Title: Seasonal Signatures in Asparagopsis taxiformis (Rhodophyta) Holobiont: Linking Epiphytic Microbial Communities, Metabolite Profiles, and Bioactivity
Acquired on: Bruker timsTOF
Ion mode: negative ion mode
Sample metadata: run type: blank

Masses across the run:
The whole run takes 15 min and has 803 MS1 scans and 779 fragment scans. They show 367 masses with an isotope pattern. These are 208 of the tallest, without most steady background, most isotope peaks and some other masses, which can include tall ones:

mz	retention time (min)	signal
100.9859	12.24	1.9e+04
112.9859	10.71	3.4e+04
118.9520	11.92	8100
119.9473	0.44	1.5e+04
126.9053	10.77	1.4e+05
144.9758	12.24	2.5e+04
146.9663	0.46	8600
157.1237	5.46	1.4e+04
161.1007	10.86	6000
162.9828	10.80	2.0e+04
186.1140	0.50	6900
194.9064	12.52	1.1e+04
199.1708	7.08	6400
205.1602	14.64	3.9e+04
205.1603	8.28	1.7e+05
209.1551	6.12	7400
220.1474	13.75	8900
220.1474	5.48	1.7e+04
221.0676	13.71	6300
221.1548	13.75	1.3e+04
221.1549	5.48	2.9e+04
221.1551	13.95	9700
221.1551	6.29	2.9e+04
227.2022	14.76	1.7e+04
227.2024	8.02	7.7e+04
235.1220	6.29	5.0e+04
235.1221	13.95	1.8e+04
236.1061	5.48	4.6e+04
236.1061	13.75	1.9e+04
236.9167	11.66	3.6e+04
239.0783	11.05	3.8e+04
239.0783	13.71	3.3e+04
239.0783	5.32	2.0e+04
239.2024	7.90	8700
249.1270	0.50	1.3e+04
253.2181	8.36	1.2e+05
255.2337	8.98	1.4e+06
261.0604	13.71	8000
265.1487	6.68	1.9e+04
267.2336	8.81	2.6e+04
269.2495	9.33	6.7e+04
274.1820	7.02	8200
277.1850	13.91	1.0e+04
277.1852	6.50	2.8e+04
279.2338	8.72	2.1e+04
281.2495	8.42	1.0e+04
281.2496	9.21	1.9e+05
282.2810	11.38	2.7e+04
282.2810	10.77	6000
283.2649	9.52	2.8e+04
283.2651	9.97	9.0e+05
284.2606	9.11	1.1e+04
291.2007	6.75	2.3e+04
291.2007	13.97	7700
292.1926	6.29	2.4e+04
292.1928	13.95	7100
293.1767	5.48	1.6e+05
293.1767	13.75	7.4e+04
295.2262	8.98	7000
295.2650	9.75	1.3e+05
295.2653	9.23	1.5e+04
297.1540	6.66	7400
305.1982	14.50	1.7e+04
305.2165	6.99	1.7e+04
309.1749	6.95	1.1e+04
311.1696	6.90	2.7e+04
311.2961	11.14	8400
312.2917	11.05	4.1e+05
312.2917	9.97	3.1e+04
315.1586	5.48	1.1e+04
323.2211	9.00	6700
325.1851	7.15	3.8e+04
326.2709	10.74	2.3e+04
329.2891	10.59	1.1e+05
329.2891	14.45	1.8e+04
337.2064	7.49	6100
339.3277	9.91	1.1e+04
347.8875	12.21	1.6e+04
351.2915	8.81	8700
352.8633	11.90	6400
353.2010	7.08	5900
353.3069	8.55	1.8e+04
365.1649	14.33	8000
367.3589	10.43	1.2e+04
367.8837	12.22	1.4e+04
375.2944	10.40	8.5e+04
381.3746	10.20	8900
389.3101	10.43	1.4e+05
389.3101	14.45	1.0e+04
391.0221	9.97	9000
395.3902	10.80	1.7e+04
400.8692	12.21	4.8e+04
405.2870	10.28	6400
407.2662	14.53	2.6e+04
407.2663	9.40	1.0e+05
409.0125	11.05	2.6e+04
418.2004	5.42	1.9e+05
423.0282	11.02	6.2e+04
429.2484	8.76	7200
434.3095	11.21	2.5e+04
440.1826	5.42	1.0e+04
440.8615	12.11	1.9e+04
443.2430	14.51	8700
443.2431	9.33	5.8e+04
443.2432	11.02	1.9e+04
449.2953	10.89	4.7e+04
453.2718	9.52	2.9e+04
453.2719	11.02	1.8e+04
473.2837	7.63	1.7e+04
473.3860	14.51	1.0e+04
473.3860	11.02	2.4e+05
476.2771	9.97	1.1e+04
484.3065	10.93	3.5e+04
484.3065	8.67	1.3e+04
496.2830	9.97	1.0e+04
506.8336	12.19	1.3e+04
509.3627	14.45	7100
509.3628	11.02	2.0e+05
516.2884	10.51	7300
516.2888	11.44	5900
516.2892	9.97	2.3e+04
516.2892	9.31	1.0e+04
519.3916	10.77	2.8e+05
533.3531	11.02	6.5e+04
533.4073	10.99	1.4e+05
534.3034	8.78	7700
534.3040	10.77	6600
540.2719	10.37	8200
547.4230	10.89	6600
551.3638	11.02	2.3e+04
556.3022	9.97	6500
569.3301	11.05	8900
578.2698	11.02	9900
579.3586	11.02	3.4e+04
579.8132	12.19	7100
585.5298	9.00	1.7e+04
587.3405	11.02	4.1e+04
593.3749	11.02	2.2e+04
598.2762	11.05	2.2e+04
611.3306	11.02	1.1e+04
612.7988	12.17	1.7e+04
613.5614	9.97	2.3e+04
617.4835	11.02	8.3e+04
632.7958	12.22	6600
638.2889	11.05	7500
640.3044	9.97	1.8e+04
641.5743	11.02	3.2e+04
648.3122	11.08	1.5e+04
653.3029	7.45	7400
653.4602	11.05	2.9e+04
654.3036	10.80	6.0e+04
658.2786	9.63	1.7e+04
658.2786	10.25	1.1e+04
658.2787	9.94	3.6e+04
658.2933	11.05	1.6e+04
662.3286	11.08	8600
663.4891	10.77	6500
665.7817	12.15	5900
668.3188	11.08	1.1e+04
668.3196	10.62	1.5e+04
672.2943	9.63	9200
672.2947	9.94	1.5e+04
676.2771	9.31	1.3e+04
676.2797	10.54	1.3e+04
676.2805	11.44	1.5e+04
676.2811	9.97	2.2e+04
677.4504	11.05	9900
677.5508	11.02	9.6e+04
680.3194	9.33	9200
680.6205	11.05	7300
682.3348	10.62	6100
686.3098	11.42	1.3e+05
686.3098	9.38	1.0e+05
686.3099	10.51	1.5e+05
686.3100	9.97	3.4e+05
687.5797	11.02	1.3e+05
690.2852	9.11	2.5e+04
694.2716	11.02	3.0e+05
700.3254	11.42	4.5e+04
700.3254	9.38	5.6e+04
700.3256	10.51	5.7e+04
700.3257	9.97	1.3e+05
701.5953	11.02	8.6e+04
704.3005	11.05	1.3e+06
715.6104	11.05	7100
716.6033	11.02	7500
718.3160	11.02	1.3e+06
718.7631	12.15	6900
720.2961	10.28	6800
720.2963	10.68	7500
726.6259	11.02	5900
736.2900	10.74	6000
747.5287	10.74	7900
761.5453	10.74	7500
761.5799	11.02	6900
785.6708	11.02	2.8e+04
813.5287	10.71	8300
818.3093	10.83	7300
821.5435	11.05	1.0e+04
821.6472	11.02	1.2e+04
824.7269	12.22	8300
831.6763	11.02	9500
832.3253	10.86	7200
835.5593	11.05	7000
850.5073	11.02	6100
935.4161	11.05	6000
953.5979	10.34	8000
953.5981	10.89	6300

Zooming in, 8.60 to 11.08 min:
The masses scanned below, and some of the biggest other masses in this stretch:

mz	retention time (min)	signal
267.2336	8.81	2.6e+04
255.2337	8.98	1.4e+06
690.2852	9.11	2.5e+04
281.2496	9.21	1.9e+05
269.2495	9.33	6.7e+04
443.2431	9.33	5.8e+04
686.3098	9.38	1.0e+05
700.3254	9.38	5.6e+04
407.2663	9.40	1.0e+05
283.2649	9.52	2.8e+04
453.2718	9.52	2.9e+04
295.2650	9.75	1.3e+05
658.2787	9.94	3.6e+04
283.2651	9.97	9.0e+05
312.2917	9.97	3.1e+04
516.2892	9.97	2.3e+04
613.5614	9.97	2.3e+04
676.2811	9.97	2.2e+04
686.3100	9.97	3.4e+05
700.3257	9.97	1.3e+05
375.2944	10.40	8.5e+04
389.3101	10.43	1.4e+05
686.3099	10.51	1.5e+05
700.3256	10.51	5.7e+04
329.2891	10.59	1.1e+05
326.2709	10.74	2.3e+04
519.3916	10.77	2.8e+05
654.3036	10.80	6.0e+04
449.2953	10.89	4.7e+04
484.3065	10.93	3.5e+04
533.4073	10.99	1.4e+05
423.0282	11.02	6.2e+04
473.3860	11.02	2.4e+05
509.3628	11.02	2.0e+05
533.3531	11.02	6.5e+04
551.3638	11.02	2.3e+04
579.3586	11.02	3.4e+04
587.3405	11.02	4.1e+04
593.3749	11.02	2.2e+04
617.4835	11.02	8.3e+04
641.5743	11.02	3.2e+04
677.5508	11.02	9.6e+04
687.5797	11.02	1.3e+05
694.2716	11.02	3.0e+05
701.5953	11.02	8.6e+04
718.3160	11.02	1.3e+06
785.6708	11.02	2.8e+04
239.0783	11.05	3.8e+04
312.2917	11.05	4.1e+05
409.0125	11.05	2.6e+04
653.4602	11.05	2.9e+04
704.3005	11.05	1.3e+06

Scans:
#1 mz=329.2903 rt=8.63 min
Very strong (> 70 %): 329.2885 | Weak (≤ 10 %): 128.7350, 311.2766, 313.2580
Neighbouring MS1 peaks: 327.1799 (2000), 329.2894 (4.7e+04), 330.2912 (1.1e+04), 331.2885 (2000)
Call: Ion formula probably C20H41OS-. This scan alone may not settle the call.
Annotated peaks:
- 311.2766 C20H39S- loss of H2O
- 313.2580 C19H37OS- loss of CH4
- 329.2885 precursor

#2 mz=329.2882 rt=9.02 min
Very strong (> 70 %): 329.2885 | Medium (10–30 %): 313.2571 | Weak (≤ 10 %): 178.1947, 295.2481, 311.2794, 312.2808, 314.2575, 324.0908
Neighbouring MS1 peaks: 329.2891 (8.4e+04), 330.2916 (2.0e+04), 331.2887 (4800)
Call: Ion formula probably C20H41OS-. This scan alone may not settle the call.

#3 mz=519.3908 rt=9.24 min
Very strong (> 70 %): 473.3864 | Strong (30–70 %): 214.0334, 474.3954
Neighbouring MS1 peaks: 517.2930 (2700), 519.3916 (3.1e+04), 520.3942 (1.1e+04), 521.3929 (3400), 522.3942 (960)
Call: Ion formula C28H55O8-; adduct and structure open. This scan alone may not settle the call.

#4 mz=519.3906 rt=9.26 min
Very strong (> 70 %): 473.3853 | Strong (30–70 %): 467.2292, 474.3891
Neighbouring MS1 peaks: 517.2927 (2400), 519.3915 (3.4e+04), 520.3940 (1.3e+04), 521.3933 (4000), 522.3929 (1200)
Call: Ion formula probably C28H55O8-.

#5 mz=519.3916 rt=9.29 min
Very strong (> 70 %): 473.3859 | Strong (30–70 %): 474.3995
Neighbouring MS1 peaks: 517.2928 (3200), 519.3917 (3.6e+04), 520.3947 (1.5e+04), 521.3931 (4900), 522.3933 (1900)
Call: Ion formula probably C28H55O8-.
Annotated peaks:
- 473.3859 C27H53O6- loss of CH2O2

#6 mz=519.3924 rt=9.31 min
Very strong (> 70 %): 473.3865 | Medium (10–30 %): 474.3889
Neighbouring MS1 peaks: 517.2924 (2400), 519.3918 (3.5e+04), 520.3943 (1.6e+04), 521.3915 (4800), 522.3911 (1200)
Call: Ion formula C28H55O8-; adduct and structure open. This scan alone may not settle the call.
Annotated peaks:
- 473.3865 C27H53O6- loss of CH2O2

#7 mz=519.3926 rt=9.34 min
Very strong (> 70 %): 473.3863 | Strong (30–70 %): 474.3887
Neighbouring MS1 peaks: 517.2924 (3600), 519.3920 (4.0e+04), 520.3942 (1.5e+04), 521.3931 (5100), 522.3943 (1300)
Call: Ion formula probably C28H55O8-.
Annotated peaks:
- 473.3863 C27H53O6- loss of CH2O2

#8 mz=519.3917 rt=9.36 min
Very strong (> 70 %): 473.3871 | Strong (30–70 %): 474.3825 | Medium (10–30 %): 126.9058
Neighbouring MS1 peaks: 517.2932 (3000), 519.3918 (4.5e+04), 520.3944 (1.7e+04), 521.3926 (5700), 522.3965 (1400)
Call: Ion formula probably C28H55O8-. This scan alone may not settle the call.

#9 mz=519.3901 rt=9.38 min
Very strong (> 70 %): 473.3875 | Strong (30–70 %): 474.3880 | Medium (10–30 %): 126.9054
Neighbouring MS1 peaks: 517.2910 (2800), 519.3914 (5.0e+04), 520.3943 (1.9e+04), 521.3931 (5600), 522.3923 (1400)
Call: Ion formula probably C28H55O8-. This scan alone may not settle the call.

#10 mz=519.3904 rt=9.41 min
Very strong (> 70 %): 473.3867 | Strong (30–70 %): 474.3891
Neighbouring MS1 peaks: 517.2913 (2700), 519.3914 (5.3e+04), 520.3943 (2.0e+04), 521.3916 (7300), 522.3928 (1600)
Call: Ion formula probably C28H55O8-.
Annotated peaks:
- 473.3867 C27H53O6- loss of CH2O2

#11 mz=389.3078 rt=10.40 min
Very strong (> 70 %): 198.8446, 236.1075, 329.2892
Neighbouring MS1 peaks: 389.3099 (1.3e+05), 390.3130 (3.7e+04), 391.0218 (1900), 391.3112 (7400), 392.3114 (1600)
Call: Ion formula C25H41O3-; adduct and structure open. This scan alone may not settle the call. Some main peaks are unassigned, so the spectrum may be mixed.

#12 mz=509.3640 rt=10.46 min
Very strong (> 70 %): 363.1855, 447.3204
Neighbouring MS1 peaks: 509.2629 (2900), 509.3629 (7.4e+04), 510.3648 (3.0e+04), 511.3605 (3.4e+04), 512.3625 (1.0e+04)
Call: Ion formula probably C33H49O4-. This scan alone may not settle the call. Some main peaks are unassigned, so the spectrum may be mixed.

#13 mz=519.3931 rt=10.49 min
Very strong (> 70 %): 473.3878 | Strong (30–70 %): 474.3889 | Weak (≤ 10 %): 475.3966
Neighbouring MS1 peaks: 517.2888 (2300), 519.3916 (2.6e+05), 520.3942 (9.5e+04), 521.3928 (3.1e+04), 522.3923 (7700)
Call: Ion formula C28H55O8-; adduct and structure open. This scan alone may not settle the call.

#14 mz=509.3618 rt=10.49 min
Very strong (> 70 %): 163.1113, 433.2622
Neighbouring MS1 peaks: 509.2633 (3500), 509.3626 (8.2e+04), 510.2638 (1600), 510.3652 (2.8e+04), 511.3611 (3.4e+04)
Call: Ion formula probably C33H49O4-. This scan alone may not settle the call.

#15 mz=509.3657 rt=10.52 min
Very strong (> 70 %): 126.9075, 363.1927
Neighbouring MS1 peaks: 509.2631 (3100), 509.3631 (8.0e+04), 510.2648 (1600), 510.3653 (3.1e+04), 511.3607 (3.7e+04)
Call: Ion formula probably C33H49O4-. This scan alone may not settle the call. Some main peaks are unassigned, so the spectrum may be mixed.

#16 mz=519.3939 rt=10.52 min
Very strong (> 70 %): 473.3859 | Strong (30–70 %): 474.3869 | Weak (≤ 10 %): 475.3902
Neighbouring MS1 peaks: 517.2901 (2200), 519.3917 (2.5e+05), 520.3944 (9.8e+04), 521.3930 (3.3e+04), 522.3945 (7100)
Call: Ion formula probably C28H55O8-.
Annotated peaks:
- 473.3859 C27H53O6- loss of CH2O2

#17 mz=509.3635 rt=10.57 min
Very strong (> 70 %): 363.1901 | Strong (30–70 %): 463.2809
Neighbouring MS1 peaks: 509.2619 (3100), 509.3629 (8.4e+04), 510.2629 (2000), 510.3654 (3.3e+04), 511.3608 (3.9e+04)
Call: Ion formula probably C33H49O4-. This scan alone may not settle the call. Some main peaks are unassigned, so the spectrum may be mixed.

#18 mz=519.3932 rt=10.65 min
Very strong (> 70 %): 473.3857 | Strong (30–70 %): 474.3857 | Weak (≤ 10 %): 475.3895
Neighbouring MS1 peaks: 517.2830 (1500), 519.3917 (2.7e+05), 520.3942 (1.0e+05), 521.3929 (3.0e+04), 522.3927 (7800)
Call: Ion formula probably C28H55O8-.
Annotated peaks:
- 473.3857 C27H53O6- loss of CH2O2

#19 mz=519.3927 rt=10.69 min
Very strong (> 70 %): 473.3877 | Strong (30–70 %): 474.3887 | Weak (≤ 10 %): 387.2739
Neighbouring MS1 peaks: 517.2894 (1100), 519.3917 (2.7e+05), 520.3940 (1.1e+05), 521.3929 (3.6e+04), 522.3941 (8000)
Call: Ion formula probably C28H55O8-. This scan alone may not settle the call.

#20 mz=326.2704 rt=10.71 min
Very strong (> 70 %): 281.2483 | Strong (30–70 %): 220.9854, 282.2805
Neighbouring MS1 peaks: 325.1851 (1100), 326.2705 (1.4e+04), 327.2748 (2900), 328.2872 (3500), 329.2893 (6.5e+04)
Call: C19H36NO3-; most likely C19H37NO3 as [M-H]-. No structure assigned.
Structure candidates for C19H37NO3 [M-H]-, most likely first:
- 0.23 Val-C14:0, CCCCCCCCCCCCCC(=O)NC(C(=O)O)C(C)C
- 0.07 Margaroylglycine, CCCCCCCCCCCCCCCCC(=O)NCC(=O)O
- 0.70 other
Annotated peaks:
- 281.2483 C18H33O2- loss of CH3NO
- 282.2805 C18H36NO- loss of CO2

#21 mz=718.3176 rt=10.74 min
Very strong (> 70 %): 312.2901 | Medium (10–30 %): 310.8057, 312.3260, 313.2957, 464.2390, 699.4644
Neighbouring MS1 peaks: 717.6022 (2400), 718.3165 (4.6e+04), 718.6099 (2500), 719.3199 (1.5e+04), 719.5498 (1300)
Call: Best formula C37H43F2N7O6 as [M-H]-; not identified further.

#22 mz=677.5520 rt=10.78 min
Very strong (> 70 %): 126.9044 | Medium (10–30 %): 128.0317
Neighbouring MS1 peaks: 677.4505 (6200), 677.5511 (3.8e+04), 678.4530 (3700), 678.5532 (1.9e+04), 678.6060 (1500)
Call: Reads as inorganic or metal-containing ion. This scan alone may not settle the call.

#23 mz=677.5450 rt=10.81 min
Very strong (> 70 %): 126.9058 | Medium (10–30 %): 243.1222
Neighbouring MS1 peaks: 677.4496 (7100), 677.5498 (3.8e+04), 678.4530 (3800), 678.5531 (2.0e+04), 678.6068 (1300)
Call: Reads as inorganic or metal-containing ion. This scan alone may not settle the call.

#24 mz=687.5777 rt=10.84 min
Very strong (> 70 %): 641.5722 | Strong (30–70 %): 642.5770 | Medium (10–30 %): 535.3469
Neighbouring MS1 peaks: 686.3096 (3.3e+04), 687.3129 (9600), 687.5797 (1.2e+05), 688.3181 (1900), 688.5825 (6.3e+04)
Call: Ion formula probably C40H79O8-. This scan alone may not settle the call.
Annotated peaks:
- 641.5722 C39H77O6- loss of CH2O2

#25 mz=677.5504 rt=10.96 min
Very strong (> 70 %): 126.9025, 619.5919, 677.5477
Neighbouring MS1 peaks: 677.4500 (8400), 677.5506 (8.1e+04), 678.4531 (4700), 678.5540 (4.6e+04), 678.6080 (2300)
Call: Elutes with scan 24, and the two masses fit one molecule, C39H78O6, as [M+HCOO]- there and [M+Cl]- here. From this scan alone: Reads as inorganic or metal-containing ion. This scan alone may not settle the call.

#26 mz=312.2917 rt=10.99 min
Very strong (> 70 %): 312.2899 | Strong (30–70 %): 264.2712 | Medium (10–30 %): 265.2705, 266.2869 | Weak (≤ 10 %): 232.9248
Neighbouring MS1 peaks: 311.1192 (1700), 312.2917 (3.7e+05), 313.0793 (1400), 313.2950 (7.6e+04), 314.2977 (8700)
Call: Ion formula C19H38NO2-; adduct and structure open. This scan alone may not settle the call.

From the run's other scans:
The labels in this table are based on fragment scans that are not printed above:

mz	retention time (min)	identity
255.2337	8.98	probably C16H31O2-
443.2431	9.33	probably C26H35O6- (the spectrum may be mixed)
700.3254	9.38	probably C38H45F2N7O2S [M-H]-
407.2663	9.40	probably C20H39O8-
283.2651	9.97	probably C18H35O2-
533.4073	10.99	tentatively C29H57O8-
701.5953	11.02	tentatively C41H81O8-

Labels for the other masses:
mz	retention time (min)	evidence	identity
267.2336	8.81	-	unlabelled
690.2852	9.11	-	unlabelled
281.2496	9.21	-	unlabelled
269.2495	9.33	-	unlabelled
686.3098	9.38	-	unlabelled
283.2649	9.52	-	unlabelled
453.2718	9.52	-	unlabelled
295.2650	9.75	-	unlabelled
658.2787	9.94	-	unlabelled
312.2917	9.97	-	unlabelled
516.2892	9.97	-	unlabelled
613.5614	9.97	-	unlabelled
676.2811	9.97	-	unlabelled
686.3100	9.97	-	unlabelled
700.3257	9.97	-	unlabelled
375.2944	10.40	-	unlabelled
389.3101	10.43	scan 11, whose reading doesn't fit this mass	unlabelled
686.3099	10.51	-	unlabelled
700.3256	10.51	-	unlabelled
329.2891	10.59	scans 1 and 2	tentatively C20H41OS-
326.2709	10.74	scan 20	probably C19H37NO3 [M-H]-
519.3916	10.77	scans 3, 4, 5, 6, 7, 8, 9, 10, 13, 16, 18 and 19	probably C28H55O8-
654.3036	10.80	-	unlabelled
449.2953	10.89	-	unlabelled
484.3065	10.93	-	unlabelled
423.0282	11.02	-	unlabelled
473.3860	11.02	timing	probably [M-H]- of the molecule that gives 533.4073 (tentatively C27H54O6)
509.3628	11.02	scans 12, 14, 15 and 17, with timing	tentatively C33H49O4- (the spectrum may be mixed), though it may just be [M+Cl]- of the molecule that gives 533.4073 (tentatively C27H54O6)
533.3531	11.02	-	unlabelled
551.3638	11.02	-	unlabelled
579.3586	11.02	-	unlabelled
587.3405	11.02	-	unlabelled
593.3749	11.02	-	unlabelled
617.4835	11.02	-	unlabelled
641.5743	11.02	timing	probably [M-H]- of the molecule that gives 687.5797 (tentatively C39H78O6)
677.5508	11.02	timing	probably [M+Cl]- of the molecule that gives 687.5797 (tentatively C39H78O6)
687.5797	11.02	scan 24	tentatively C40H79O8-, which with 641.5743 and 677.5508 fits [M+HCOO]- of C39H78O6
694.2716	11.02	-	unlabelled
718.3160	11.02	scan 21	probably C37H43F2N7O6 [M-H]-
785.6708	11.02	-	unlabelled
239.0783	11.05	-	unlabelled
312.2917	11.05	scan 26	probably C19H38NO2-
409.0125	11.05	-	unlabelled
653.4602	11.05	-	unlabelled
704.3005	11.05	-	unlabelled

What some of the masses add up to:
- At 10.99 min, 2 masses probably come from one molecule, C27H54O6: 533.4073 [M+CH3COO]- and 473.3860 [M-H]-.
- At 11.02 min, 3 masses probably come from one molecule, C39H78O6: 687.5797 [M+HCOO]-, 641.5743 [M-H]- and 677.5508 [M+Cl]-.